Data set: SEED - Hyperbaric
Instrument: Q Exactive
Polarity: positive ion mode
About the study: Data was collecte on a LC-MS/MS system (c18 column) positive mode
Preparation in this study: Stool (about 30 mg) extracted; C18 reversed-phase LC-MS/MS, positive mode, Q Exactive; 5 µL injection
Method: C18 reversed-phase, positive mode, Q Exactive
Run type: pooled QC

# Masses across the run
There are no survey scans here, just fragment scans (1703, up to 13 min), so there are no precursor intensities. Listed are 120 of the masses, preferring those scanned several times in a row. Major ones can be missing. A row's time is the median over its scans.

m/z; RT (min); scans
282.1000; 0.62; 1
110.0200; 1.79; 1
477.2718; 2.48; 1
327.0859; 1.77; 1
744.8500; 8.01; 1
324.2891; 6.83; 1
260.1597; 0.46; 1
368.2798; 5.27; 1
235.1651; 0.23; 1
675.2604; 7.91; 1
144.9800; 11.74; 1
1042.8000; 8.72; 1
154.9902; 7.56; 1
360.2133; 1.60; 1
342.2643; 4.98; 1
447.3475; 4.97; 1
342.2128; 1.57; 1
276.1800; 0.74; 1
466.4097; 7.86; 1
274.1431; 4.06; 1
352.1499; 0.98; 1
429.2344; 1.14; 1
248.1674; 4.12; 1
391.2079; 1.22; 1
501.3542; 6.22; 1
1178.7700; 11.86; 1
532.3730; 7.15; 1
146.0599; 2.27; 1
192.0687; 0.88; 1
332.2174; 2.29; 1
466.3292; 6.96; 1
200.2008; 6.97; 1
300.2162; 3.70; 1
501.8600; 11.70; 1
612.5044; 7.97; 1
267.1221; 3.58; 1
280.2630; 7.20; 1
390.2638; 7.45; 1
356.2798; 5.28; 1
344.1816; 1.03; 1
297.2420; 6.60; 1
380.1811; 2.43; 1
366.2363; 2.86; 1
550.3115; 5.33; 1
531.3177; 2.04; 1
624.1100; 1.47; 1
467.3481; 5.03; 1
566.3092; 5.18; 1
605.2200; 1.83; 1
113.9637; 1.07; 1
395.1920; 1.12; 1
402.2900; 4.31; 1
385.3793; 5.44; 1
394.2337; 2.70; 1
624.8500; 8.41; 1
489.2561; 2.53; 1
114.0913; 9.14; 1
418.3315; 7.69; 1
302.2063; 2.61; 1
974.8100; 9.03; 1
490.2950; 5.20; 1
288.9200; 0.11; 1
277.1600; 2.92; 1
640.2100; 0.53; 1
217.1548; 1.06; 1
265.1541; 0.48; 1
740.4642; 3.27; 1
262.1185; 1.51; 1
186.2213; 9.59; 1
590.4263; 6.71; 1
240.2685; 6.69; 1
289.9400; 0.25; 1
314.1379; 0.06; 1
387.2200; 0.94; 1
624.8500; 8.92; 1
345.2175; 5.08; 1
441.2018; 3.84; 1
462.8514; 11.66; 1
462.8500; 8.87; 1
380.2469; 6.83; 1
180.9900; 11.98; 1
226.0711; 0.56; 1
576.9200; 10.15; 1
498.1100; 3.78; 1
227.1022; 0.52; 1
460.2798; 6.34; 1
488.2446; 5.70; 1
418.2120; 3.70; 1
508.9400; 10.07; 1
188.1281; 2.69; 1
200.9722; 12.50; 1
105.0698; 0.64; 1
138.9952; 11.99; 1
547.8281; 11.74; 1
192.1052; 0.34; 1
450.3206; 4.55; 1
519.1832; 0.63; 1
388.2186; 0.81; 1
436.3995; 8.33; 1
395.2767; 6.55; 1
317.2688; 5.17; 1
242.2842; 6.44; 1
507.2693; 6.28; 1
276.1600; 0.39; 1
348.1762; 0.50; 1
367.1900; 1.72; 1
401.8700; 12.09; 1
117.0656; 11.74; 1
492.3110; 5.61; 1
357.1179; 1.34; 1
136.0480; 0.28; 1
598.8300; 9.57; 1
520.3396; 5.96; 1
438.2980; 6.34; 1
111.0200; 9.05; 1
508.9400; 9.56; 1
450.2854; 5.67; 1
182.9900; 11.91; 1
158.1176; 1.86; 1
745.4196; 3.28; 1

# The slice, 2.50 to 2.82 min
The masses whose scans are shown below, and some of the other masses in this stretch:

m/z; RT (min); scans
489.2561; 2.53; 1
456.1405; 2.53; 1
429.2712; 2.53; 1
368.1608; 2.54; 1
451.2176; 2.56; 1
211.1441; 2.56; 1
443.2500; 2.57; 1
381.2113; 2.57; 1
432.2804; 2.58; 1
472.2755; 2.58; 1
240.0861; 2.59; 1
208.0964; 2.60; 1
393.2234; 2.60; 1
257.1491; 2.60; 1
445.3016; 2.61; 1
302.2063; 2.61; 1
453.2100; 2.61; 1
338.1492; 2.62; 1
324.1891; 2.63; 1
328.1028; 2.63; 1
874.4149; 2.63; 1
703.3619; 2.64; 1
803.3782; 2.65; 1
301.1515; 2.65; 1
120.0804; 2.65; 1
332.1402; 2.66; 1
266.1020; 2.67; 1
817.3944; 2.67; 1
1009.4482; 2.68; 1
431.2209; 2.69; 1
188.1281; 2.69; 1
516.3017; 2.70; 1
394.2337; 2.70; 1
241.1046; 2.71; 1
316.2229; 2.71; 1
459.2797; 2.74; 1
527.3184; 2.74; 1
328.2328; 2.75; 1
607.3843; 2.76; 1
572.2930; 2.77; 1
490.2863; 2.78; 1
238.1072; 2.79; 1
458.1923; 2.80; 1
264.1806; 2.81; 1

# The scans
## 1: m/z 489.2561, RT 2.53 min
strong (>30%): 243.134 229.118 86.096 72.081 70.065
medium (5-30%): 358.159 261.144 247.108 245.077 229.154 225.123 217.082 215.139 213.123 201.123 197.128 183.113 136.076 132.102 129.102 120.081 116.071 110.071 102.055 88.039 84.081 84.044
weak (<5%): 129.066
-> Ion C21H37N4O9+, likely [M+H]+ of C21H36N4O9; structure open. Class: Polypeptides.
Fragment ions:
- 358.159: C15H24N3O7+
- 261.144: C11H21N2O5+
- 247.108: C13H15N2O3+
- 245.077: C9H13N2O6+
- 243.134: C11H19N2O4+
- 229.154: C11H21N2O3+
- 229.118: C10H17N2O4+
- 225.123: C11H17N2O3+
- 217.082: C8H13N2O5+
- 215.139: C10H19N2O3+
- 213.123: C10H17N2O3+
- 201.123: C9H17N2O3+
- 197.128: C10H17N2O2+
- 183.113: C9H15N2O2+
- 136.076: C8H10NO+
- 132.102: C6H14NO2+
- 129.102: C6H13N2O+
- 129.066: C5H9N2O2+
- 120.081: C8H10N+
- 116.071: C5H10NO2+
- 110.071: C5H8N3+
- 102.055: C4H8NO2+
- 88.039: C3H6NO2+
- 86.096: C5H12N+
- 84.081: C5H10N+
- 84.044: C4H6NO+
- 72.081: C4H10N+
- 70.065: C4H8N+

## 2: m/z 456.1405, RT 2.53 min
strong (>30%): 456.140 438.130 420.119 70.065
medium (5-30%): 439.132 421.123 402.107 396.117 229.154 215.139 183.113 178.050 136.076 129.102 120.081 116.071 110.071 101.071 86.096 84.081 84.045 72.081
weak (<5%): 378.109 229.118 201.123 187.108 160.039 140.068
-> Ion formula probably C22H22N3O8+.
Fragment ions:
- 456.140: C22H22N3O8+ precursor
- 438.130: C22H20N3O7+
- 420.119: C22H18N3O6+
- 402.107: C22H16N3O5+
- 396.117: C20H18N3O6+
- 378.109: C20H16N3O5+
- 187.108: C8H15N2O3+
- 183.113: C9H15N2O2+
- 178.050: C9H8NO3+
- 136.076: C8H10NO+
- 129.102: C6H13N2O+
- 120.081: C8H10N+
- 116.071: C5H10NO2+
- 110.071: C5H8N3+
- 101.071: C4H9N2O+
- 86.096: C5H12N+
- 84.081: C5H10N+
- 84.045: C4H6NO+
- 72.081: C4H10N+
- 70.065: C4H8N+

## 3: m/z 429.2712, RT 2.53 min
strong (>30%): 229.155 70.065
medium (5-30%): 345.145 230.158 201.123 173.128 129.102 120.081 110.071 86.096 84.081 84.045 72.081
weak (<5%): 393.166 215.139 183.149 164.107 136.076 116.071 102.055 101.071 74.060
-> Ion C20H37N4O6+, likely [M+H]+ of C20H36N4O6; structure open.
Possible structures for C20H36N4O6 [M+H]+ (probability):
- CCC(C)C(NC(=O)C1CCCN1C(=O)C(NC(=O)C(N)C(C)O)C(C)C)C(=O)O (in silico) (9%)
- CC(C)CC(NC(=O)C1CCCN1C(=O)C(NC(=O)C(N)C(C)O)C(C)C)C(=O)O (in silico) (3%)
- none of these (88%)
Fragment ions:
- 229.155: C11H21N2O3+
- 215.139: C10H19N2O3+
- 201.123: C9H17N2O3+
- 173.128: C8H17N2O2+
- 129.102: C6H13N2O+
- 120.081: C8H10N+
- 116.071: C5H10NO2+
- 110.071: C5H8N3+
- 101.071: C4H9N2O+
- 86.096: C5H12N+
- 84.081: C5H10N+
- 84.045: C4H6NO+
- 72.081: C4H10N+
- 70.065: C4H8N+

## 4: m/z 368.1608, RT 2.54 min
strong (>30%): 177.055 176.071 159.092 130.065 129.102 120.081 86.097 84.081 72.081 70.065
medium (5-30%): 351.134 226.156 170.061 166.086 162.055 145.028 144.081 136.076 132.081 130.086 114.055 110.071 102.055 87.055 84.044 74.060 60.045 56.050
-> Ion formula probably C20H22N3O4+.
Fragment ions:
- 351.134: C20H19N2O4+
- 177.055: C10H9O3+
- 176.071: C10H10NO2+
- 170.061: C11H8NO+
- 166.086: C9H12NO2+
- 162.055: C9H8NO2+
- 159.092: C10H11N2+
- 145.028: C9H5O2+
- 144.081: C10H10N+
- 136.076: C8H10NO+
- 132.081: C9H10N+
- 130.086: C6H12NO2+
- 130.065: C9H8N+
- 129.102: C6H13N2O+
- 120.081: C8H10N+
- 114.055: C5H8NO2+
- 110.071: C5H8N3+
- 102.055: C4H8NO2+
- 87.055: C3H7N2O+
- 86.097: C5H12N+
- 84.081: C5H10N+
- 84.044: C4H6NO+
- 74.060: C3H8NO+
- 72.081: C4H10N+
- 70.065: C4H8N+
- 60.045: C2H6NO+
- 56.050: C3H6N+

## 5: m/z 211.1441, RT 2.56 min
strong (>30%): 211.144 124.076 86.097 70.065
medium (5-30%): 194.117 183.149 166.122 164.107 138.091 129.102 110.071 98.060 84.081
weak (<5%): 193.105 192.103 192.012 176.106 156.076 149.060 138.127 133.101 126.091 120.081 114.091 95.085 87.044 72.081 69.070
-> The ion is C11H19N2O2+.
Fragment ions:
- 211.144: C11H19N2O2+ precursor
- 194.117: C11H16NO2+
- 183.149: C10H19N2O+
- 176.106: C11H14NO+
- 166.122: C10H16NO+
- 164.107: C10H14NO+
- 138.091: C8H12NO+
- 129.102: C6H13N2O+
- 126.091: C7H12NO+
- 124.076: C7H10NO+
- 120.081: C8H10N+
- 98.060: C5H8NO+
- 95.085: C7H11+
- 86.097: C5H12N+
- 84.081: C5H10N+
- 72.081: C4H10N+
- 70.065: C4H8N+

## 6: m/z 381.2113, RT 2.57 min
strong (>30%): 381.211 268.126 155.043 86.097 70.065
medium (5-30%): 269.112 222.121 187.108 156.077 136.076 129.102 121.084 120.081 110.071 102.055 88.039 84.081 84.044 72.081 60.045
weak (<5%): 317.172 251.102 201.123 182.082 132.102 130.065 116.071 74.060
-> Ion C16H30N4NaO5+, likely [M+Na]+ of C16H30N4O5; structure open.
Fragment ions:
- 381.211: C16H30N4NaO5+ precursor
- 269.112: C10H18N2NaO5+
- 268.126: C10H19N3NaO4+
- 222.121: C9H17N3NaO2+
- 201.123: C9H17N2O3+
- 187.108: C8H15N2O3+
- 182.082: C9H12NO3+
- 156.077: C6H10N3O2+
- 155.043: C4H8N2NaO3+
- 136.076: C8H10NO+
- 132.102: C6H14NO2+
- 130.065: C9H8N+
- 129.102: C6H13N2O+
- 120.081: C8H10N+
- 116.071: C5H10NO2+
- 110.071: C5H8N3+
- 102.055: C4H8NO2+
- 88.039: C3H6NO2+
- 86.097: C5H12N+
- 84.081: C5H10N+
- 84.044: C4H6NO+
- 74.060: C3H8NO+
- 72.081: C4H10N+
- 70.065: C4H8N+
- 60.045: C2H6NO+

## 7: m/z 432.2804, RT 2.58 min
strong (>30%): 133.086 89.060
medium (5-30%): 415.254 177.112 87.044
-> [M+NH4]+ of C18H38O10, probably Nonaethylene glycol, OCCOCCOCCOCCOCCOCCOCCOCCOCCO.
Possible structures for C18H38O10 [M+NH4]+ (probability):
- Nonaethylene glycol, OCCOCCOCCOCCOCCOCCOCCOCCOCCO (88%)
- none of these (12%)
Fragment ions:
- 415.254: C18H39O10+
- 177.112: C8H17O4+ from *CCOCCOCCOCCO
- 133.086: C6H13O3+ from *CCOCCOCCO
- 89.060: C4H9O2+ from *CCOCCO
- 87.044: C4H7O2+

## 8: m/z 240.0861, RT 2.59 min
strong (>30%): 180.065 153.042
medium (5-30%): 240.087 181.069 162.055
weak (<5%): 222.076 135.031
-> Ion C11H14NO5+, likely [M+H]+ of C11H13NO5; structure open.
Possible structures for C11H13NO5 [M+H]+ (probability):
- COC(=O)C(C)Nc1cc(C(=O)O)ccc1O (in silico) (20%)
- none of these (80%)
Fragment ions:
- 240.087: C11H14NO5+ precursor
- 222.076: C11H12NO4+
- 180.065: C9H10NO3+
- 162.055: C9H8NO2+
- 153.042: C7H7NO3+•

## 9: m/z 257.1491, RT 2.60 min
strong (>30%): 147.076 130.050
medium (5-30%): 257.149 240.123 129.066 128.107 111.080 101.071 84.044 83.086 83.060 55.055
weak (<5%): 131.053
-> Ion C12H21N2O4+, likely [M+H]+ of C12H20N2O4; structure open.
Possible structures for C12H20N2O4 [M+H]+ (probability):
- N(2)-[(2E)-3-methylhex-2-enoyl]-glutamine, CCCC(C)=CC(=O)NC(CCC(N)=O)C(=O)O (17%)
- 5-amino-2-(hept-2-enoylamino)-5-oxopentanoic acid, CCCCC=CC(=O)NC(CCC(N)=O)C(=O)O (in silico) (6%)
- none of these (77%)
Fragment ions:
- 257.149: C12H21N2O4+ precursor
- 240.123: C12H18NO4+
- 147.076: C5H11N2O3+
- 130.050: C5H8NO3+
- 129.066: C5H9N2O2+
- 128.107: C7H14NO+
- 111.080: C7H11O+
- 101.071: C4H9N2O+
- 84.044: C4H6NO+
- 83.086: C6H11+
- 83.060: C4H7N2+
- 55.055: C4H7+

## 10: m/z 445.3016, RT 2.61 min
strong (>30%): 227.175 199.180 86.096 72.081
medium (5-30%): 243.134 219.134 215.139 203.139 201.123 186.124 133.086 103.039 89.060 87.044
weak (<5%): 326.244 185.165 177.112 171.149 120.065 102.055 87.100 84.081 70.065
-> Ion C21H41N4O6+, likely [M+H]+ of C21H40N4O6; structure open.
Fragment ions:
- 243.134: C11H19N2O4+
- 227.175: C12H23N2O2+
- 219.134: C9H19N2O4+
- 215.139: C10H19N2O3+
- 203.139: C9H19N2O3+
- 201.123: C9H17N2O3+
- 199.180: C11H23N2O+
- 186.124: C8H16N3O2+
- 185.165: C10H21N2O+
- 103.039: C4H7O3+
- 87.044: C4H7O2+
- 86.096: C5H12N+
- 72.081: C4H10N+
- 70.065: C4H8N+

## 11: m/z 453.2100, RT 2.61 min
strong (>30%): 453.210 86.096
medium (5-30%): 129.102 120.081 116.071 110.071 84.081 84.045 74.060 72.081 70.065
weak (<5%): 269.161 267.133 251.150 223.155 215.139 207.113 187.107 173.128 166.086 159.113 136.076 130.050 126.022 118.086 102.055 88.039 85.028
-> Elutes with scan 7, and the two masses fit one molecule, C18H38O10, as [M+NH4]+ there and [M+K]+ here. Without that clue: Small ions: 159.113 C7H15N2O2+, 136.076 C8H10NO+, 130.050 C5H8NO3+, 129.102 C6H13N2O+, 120.081 C8H10N+, 118.086 C5H12NO2+, 116.071 C5H10NO2+, 110.071 C5H8N3+, 102.055 C4H8NO2+, 88.039 C3H6NO2+, 86.096 C5H12N+, 85.028 C4H5O2+, 84.081 C5H10N+, 84.045 C4H6NO+, 74.060 C3H8NO+, 72.081 C4H10N+, 70.065 C4H8N+. Commonly read as 120.081 (phenylalanine immonium), 110.071 (histidine immonium), 86.096 (leucine or isoleucine immonium), though other structures fit.

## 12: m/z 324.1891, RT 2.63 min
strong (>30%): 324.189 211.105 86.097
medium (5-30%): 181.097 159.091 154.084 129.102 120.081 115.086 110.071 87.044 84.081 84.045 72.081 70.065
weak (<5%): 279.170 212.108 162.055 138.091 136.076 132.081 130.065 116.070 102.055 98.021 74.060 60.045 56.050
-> Ion C14H27N3NaO4+, likely [M+Na]+ of C14H27N3O4; structure open.
Fragment ions:
- 324.189: C14H27N3NaO4+ precursor
- 211.105: C8H16N2NaO3+
- 181.097: C9H13N2O2+
- 162.055: C9H8NO2+
- 159.091: C10H11N2+
- 154.084: C6H13NNaO2+
- 136.076: C8H10NO+
- 132.081: C9H10N+
- 130.065: C9H8N+
- 129.102: C6H13N2O+
- 120.081: C8H10N+
- 115.086: C5H11N2O+
- 110.071: C5H8N3+
- 98.021: C2H5NNaO2+
- 87.044: C4H7O2+
- 86.097: C5H12N+
- 84.081: C5H10N+
- 84.045: C4H6NO+
- 74.060: C3H8NO+
- 72.081: C4H10N+
- 70.065: C4H8N+
- 56.050: C3H6N+

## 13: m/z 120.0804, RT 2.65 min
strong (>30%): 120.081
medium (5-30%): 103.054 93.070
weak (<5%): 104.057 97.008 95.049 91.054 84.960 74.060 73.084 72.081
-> The ion is C8H10N+. Possibly formed in the source.
Fragment ions:
- 120.081: C8H10N+ precursor
- 103.054: C8H7+
- 93.070: C7H9+
- 91.054: C7H7+

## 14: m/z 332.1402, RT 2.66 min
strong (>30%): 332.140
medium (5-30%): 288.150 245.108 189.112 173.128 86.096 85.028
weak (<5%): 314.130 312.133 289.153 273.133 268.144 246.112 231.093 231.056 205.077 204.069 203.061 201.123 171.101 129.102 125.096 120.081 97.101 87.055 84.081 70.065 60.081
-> Ion C17H19FN3O3+, likely [M+H]+ of C17H18FN3O3; structure open.
Fragment ions:
- 332.140: C17H19FN3O3+ precursor
- 314.130: C17H17FN3O2+
- 312.133: C17H18N3O3+
- 288.150: C16H19FN3O+
- 268.144: C16H18N3O+
- 231.056: C12H8FN2O2+
- 171.101: C9H15O3+
- 129.102: C6H13N2O+
- 125.096: C8H13O+
- 120.081: C8H10N+
- 97.101: C7H13+
- 87.055: C3H7N2O+
- 86.096: C5H12N+
- 85.028: C4H5O2+
- 84.081: C5H10N+
- 70.065: C4H8N+
- 60.081: C3H10N+

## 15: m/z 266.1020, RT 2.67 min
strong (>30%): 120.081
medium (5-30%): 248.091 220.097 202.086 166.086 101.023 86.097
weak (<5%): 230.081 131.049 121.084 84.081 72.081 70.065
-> The ion is C13H16NO5+. Class: Carboxylic acids and derivatives.
Fragment ions:
- 248.091: C13H14NO4+
- 220.097: C12H14NO3+
- 202.086: C12H12NO2+
- 166.086: C9H12NO2+
- 131.049: C9H7O+
- 120.081: C8H10N+
- 101.023: C4H5O3+
- 86.097: C5H12N+
- 84.081: C5H10N+

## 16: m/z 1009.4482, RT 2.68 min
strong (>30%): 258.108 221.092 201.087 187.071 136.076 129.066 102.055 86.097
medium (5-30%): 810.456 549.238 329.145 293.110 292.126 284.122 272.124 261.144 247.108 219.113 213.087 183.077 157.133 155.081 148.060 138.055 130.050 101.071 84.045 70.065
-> Small ions: 138.055 C7H8NO2+, 136.076 C8H10NO+, 130.050 C5H8NO3+, 129.066 C5H9N2O2+, 102.055 C4H8NO2+, 101.071 C4H9N2O+, 86.097 C5H12N+, 84.045 C4H6NO+, 70.065 C4H8N+. Commonly read as 136.076 (tyrosine immonium), 86.097 (leucine or isoleucine immonium), 84.045 (glutamate or glutamine fragment), though other structures fit.

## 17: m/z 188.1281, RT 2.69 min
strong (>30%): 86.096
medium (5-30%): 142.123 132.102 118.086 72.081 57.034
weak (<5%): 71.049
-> Ion C9H18NO3+, likely [M+H]+ of C9H17NO3; structure open.
Fragment ions:
- 142.123: C8H16NO+
- 132.102: C6H14NO2+
- 118.086: C5H12NO2+
- 86.096: C5H12N+
- 72.081: C4H10N+
- 71.049: C4H7O+
- 57.034: C3H5O+

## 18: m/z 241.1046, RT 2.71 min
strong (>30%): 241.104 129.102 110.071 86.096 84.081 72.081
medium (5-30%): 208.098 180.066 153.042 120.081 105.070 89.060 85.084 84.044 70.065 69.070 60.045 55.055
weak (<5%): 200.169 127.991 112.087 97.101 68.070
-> Tentative formulas, best first: C8H13N6O3+, score 0.21. Small ions: 129.102 C6H13N2O+, 120.081 C8H10N+, 112.087 C5H10N3+, 110.071 C5H8N3+, 105.070 C8H9+, 97.101 C7H13+, 89.060 C4H9O2+, 86.096 C5H12N+, 84.081 C5H10N+, 84.044 C4H6NO+, 72.081 C4H10N+, 70.065 C4H8N+, 69.070 C5H9+, 60.045 C2H6NO+, 55.055 C4H7+. Commonly read as 120.081 (phenylalanine immonium), 110.071 (histidine immonium), 86.096 (leucine or isoleucine immonium), though other structures fit.

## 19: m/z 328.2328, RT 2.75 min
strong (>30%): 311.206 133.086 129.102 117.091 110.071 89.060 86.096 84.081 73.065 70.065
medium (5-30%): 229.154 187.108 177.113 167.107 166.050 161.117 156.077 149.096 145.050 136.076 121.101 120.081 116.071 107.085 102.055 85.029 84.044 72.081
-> The ion is C14H34NO7+. Class: Organooxygen compounds. A better scan would help confirm this.
Fragment ions:
- 311.206: C14H31O7+
- 177.113: C8H17O4+
- 167.107: C10H15O2+
- 161.117: C8H17O3+
- 149.096: C10H13O+
- 145.050: C6H9O4+
- 133.086: C6H13O3+
- 121.101: C9H13+
- 117.091: C6H13O2+
- 107.085: C8H11+
- 89.060: C4H9O2+
- 85.029: C4H5O2+
- 73.065: C4H9O+

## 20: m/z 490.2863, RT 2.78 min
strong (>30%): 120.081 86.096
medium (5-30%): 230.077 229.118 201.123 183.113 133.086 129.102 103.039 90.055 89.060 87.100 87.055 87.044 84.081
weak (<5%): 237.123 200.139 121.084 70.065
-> Tentative formulas, best first: C21H40N5O8+, score 0.37. Small ions: 129.102 C6H13N2O+, 120.081 C8H10N+, 103.039 C4H7O3+, 90.055 C3H8NO2+, 89.060 C4H9O2+, 87.055 C3H7N2O+, 87.044 C4H7O2+, 86.096 C5H12N+, 84.081 C5H10N+. Commonly read as 120.081 (phenylalanine immonium), 86.096 (leucine or isoleucine immonium), 84.081 (lysine or pipecolate immonium), though other structures fit.

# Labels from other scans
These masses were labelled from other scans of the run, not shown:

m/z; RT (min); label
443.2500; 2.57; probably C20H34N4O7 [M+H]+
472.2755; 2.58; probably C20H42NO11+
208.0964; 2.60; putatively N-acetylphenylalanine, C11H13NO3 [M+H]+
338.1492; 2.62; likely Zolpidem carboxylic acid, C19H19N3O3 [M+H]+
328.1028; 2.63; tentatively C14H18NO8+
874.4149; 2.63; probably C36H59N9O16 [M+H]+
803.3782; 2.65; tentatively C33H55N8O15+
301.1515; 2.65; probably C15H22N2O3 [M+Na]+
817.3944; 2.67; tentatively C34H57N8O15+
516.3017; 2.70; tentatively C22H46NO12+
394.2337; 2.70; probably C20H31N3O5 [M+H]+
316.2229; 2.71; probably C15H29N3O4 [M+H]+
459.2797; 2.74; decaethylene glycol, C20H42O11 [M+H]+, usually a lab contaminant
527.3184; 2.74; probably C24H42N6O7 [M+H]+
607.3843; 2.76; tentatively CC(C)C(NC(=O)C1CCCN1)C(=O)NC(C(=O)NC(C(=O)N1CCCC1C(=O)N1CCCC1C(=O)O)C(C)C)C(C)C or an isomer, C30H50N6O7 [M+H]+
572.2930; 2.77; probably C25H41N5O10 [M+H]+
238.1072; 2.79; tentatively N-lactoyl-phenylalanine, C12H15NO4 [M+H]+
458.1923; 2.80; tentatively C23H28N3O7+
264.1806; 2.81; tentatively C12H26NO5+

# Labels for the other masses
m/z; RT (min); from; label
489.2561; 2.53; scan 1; probably C21H36N4O9 [M+H]+
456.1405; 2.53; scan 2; tentatively C22H22N3O8+
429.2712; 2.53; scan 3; probably C20H36N4O6 [M+H]+
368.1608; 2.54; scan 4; tentatively C20H22N3O4+
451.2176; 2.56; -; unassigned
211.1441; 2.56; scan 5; C11H19N2O2+
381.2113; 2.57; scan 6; probably C16H30N4O5 [M+Na]+
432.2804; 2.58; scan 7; likely Nonaethylene glycol, C18H38O10 [M+NH4]+, usually a lab contaminant
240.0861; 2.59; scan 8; probably C11H13NO5 [M+H]+
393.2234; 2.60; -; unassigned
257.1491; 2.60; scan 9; probably C12H20N2O4 [M+H]+
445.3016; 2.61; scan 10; probably C21H40N4O6 [M+H]+
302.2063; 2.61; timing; probably [M+H]+ of the molecule that gives 324.1891 (C14H27N3O4)
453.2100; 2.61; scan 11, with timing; probably [M+K]+ of the molecule that gives 432.2804 (likely Nonaethylene glycol), usually a lab contaminant
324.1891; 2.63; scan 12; probably C14H27N3O4 [M+Na]+
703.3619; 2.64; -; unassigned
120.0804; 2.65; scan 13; C8H10N+
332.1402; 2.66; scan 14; probably C17H18FN3O3 [M+H]+
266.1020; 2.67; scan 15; C13H16NO5+
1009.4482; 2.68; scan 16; unassigned
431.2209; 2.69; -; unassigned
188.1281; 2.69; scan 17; probably C9H17NO3 [M+H]+
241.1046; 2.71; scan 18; unassigned
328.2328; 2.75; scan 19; probably C14H34NO7+
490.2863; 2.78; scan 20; unassigned

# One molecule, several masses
- At 2.58 min, 2 masses probably come from one molecule, likely Nonaethylene glycol (C18H38O10), usually a lab contaminant: 432.2804 [M+NH4]+ and 453.2100 [M+K]+.
- At 2.63 min, 2 masses probably come from one molecule, C14H27N3O4: 324.1891 [M+Na]+ and 302.2063 [M+H]+.